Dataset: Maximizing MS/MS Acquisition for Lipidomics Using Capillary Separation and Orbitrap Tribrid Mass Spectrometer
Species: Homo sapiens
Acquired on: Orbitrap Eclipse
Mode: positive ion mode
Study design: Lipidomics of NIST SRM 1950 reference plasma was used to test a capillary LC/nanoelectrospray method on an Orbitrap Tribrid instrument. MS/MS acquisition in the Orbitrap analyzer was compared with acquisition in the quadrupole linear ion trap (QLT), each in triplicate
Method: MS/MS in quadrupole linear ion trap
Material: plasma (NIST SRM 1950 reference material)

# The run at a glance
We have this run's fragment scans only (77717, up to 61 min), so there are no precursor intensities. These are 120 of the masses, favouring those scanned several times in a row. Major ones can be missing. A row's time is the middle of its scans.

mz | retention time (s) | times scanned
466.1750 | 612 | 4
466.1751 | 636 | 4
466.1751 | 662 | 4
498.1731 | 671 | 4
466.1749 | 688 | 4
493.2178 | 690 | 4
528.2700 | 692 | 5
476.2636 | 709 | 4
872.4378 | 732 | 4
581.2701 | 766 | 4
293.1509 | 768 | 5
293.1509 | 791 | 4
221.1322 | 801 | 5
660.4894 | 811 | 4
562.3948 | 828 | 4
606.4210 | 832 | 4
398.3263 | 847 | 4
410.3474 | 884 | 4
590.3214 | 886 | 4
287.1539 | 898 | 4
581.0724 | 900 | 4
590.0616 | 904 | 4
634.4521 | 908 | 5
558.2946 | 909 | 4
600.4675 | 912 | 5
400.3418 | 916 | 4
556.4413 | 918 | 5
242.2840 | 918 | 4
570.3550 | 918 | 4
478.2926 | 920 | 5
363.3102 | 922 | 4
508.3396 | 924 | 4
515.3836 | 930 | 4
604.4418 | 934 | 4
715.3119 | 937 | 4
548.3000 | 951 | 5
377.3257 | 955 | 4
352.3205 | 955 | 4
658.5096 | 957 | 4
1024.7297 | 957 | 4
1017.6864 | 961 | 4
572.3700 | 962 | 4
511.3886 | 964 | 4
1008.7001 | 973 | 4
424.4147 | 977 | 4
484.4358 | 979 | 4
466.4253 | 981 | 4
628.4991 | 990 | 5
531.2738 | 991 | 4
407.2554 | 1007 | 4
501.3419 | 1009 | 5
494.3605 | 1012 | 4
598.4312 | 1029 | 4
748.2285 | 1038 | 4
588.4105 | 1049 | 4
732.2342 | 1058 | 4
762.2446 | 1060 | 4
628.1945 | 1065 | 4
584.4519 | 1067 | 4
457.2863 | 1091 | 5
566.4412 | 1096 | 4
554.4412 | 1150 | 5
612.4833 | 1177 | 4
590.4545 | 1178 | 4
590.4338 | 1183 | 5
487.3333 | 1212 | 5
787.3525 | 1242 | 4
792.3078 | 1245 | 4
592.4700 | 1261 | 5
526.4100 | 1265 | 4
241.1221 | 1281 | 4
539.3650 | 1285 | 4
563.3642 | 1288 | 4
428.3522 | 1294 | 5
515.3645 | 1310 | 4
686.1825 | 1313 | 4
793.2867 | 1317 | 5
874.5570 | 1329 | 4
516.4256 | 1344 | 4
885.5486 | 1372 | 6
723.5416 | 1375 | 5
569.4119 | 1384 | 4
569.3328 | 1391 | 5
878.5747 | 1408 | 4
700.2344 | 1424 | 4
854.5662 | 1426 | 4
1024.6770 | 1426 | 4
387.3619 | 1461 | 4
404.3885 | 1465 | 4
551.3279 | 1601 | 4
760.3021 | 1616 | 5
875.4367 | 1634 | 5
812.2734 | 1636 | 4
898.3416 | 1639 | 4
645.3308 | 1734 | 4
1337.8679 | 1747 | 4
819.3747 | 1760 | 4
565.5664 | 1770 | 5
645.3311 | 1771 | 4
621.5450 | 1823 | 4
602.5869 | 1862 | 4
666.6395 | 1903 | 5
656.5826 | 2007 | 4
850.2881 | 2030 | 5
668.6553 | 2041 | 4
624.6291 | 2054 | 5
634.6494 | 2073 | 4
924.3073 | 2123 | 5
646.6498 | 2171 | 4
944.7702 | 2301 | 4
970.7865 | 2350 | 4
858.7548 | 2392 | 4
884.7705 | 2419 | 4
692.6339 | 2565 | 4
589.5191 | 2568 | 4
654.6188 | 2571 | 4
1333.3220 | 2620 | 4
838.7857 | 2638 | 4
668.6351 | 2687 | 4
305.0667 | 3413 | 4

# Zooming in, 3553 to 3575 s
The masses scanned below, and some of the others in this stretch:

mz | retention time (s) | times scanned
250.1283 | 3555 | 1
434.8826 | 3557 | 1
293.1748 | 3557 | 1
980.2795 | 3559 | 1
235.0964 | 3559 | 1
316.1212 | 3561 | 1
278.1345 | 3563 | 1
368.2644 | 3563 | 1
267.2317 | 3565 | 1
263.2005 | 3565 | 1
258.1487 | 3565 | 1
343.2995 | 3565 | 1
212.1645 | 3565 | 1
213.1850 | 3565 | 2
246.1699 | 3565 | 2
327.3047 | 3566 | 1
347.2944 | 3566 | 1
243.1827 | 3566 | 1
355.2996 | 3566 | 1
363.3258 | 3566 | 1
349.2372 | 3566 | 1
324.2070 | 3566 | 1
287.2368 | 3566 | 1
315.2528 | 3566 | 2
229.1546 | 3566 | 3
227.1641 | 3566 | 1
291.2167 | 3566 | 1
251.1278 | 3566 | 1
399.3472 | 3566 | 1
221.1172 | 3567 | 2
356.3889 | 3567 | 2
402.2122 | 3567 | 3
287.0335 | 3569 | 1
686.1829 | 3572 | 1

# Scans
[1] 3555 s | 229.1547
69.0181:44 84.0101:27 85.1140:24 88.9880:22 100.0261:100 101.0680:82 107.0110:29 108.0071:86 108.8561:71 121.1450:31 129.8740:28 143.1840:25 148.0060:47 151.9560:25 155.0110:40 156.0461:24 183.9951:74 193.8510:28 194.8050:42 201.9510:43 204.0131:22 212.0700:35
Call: Best ion formula, uncertain: C11H21N2O3+. A better scan would help confirm this. Some main peaks are unassigned, so the spectrum may be mixed.

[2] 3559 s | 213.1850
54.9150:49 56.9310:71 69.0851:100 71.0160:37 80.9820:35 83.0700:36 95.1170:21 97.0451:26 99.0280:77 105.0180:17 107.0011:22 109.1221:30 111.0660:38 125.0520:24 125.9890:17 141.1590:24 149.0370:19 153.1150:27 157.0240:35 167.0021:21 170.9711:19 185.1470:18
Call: Best ion formula, uncertain: C13H25O2+. Some main peaks are unassigned, so the spectrum may be mixed.

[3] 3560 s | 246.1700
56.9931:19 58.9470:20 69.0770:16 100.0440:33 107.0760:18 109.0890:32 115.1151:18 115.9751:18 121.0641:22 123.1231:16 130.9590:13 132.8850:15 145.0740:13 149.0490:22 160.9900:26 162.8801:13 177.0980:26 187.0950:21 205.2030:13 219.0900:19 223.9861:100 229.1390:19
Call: Best ion formula, uncertain: C12H24NO4+. Some main peaks are unassigned, so the spectrum may be mixed.

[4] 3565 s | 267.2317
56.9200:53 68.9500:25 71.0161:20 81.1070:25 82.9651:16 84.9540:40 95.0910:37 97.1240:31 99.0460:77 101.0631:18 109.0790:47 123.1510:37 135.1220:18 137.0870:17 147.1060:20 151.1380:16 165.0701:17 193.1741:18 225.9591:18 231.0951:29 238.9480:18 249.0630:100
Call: Best ion formula, uncertain: C17H31O2+. Some main peaks are unassigned, so the spectrum may be mixed.

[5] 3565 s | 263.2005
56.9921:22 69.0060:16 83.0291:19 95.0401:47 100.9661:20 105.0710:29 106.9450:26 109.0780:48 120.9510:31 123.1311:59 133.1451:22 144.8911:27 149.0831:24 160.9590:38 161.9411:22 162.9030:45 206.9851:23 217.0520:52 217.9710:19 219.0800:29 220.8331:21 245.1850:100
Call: Best ion formula, uncertain: C17H27O2+. Some main peaks are unassigned, so the spectrum may be mixed.

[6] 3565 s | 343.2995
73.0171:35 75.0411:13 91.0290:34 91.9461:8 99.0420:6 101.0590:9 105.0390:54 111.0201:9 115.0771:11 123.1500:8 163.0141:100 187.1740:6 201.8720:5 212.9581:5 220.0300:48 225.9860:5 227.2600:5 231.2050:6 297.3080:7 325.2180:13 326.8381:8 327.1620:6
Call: No formula scored well. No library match.

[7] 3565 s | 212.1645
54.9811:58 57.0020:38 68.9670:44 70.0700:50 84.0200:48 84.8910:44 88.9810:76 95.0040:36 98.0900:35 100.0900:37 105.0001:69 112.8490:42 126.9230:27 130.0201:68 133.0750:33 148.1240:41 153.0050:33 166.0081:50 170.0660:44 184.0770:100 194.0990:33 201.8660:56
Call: No formula scored well. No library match.

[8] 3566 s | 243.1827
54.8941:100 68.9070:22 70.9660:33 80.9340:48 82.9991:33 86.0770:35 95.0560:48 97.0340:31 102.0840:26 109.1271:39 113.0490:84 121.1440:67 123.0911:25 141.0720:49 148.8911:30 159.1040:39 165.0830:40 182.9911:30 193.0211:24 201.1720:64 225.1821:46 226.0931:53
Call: Neutral losses: C2H2O to 201.1720. No formula scored well. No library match.

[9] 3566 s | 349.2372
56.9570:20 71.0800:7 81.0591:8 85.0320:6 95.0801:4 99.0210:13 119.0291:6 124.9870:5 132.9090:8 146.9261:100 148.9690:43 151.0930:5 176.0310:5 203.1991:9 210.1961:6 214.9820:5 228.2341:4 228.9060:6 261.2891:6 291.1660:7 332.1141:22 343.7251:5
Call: Best ion formula, uncertain: C21H33O4+. Some main peaks are unassigned, so the spectrum may be mixed.

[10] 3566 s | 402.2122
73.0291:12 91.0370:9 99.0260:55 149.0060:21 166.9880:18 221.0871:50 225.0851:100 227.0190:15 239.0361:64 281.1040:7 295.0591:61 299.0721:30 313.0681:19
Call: Likely siloxane background ion. A better scan would help confirm this. Estimated probability 0.93.

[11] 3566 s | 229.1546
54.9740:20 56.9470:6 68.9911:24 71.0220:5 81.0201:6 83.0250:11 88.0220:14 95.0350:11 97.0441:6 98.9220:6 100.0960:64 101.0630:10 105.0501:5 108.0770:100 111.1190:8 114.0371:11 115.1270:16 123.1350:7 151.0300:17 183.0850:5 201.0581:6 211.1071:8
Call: Best ion formula, uncertain: C11H21N2O3+. A better scan would help confirm this. Some main peaks are unassigned, so the spectrum may be mixed.

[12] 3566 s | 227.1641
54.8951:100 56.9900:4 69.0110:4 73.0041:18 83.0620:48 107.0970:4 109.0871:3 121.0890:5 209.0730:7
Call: Ion formula C13H23O3+; adduct and structure open. A better scan would help confirm this. Some main peaks are unassigned, so the spectrum may be mixed.

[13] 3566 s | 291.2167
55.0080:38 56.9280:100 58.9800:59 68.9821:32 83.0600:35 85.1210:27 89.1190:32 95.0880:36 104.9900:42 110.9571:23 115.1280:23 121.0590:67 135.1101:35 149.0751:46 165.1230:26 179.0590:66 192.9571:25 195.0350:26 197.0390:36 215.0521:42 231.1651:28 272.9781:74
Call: No formula scored well. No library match.

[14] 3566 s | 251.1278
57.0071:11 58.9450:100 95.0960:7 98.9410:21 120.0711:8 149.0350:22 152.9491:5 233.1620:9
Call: Ion formula C14H19O4+; adduct and structure open. A better scan would help confirm this. Some main peaks are unassigned, so the spectrum may be mixed.

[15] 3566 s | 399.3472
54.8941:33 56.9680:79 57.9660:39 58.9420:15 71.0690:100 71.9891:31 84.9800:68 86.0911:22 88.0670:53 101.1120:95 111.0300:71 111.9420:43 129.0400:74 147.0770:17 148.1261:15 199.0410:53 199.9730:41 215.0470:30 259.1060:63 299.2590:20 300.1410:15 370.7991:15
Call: Best ion formula, uncertain: C24H47O4+. Another ion of the same compound would help confirm this. Some main peaks are unassigned, so the spectrum may be mixed.

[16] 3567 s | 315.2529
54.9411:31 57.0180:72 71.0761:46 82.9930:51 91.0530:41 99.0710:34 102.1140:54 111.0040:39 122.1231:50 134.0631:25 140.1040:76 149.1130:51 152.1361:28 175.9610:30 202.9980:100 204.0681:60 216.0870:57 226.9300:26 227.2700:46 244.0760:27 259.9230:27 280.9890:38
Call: Best ion formula, uncertain: C18H35O4+. A better scan would help confirm this. Some main peaks are unassigned, so the spectrum may be mixed.

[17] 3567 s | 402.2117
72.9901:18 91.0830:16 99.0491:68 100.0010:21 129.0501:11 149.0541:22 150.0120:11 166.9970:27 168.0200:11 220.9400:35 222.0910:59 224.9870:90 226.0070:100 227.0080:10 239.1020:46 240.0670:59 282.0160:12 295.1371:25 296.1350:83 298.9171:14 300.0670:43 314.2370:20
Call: Likely siloxane background ion. A better scan would help confirm this. Estimated probability 0.93.

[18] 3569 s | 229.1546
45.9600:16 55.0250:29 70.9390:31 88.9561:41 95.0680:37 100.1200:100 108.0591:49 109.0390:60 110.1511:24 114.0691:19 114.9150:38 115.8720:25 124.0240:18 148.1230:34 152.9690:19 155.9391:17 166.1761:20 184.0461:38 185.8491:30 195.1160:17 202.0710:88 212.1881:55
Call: Best ion formula, uncertain: C11H21N2O3+. A better scan would help confirm this. Some main peaks are unassigned, so the spectrum may be mixed.

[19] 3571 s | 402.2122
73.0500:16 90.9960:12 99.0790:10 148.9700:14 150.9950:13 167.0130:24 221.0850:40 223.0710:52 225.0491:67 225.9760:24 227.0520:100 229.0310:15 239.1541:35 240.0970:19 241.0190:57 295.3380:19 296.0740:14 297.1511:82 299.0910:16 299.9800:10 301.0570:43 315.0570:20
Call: Likely siloxane background ion. A better scan would help confirm this. Estimated probability 0.93.

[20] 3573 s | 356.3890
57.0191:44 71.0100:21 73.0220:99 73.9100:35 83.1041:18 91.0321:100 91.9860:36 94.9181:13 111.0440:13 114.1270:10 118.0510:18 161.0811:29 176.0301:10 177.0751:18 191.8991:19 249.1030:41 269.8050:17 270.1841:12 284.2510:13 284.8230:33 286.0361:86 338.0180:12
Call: No formula scored well. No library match.

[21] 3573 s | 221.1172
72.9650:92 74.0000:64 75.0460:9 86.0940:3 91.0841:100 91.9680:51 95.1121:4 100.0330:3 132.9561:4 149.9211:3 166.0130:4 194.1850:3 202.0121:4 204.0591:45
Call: Best ion formula, uncertain: C13H17O3+. Some main peaks are unassigned, so the spectrum may be mixed.

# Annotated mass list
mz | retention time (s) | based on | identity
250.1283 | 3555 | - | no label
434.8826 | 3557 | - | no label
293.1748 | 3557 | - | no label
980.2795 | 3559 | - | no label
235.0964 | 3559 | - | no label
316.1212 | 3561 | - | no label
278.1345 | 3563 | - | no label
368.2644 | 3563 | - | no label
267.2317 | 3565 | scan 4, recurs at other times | tentatively C17H31O2+ (the spectrum may be mixed) (perhaps background, or a peak's tail)
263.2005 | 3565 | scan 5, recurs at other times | tentatively C17H27O2+ (the spectrum may be mixed) (perhaps background, or a peak's tail)
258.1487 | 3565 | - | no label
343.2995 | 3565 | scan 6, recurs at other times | no label (perhaps background, or a peak's tail)
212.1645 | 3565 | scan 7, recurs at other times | no label (perhaps background, or a peak's tail)
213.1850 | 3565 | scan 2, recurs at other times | tentatively C13H25O2+ (the spectrum may be mixed) (perhaps background, or a peak's tail)
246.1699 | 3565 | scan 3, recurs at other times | tentatively C12H24NO4+ (the spectrum may be mixed) (perhaps background, or a peak's tail)
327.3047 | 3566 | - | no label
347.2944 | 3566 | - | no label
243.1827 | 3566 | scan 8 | no label
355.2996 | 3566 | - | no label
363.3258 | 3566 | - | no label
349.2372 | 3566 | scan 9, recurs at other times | tentatively C21H33O4+ (the spectrum may be mixed) (perhaps background, or a peak's tail)
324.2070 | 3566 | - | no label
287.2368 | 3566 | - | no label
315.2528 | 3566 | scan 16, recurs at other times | tentatively C18H35O4+ (the spectrum may be mixed) (perhaps background, or a peak's tail)
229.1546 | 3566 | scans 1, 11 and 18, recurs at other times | tentatively C11H21N2O3+ (the spectrum may be mixed) (perhaps background, or a peak's tail)
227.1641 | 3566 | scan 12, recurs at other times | probably C13H23O3+ (the spectrum may be mixed) (perhaps background, or a peak's tail)
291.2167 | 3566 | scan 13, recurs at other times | no label (perhaps background, or a peak's tail)
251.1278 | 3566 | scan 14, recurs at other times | probably C14H19O4+ (the spectrum may be mixed) (perhaps background, or a peak's tail)
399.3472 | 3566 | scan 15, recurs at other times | tentatively C24H47O4+ (the spectrum may be mixed) (perhaps background, or a peak's tail)
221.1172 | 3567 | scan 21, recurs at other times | tentatively C13H17O3+ (the spectrum may be mixed) (perhaps background, or a peak's tail)
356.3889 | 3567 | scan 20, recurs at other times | no label (perhaps background, or a peak's tail)
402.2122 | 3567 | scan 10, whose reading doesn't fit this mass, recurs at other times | no label (perhaps background, or a peak's tail)
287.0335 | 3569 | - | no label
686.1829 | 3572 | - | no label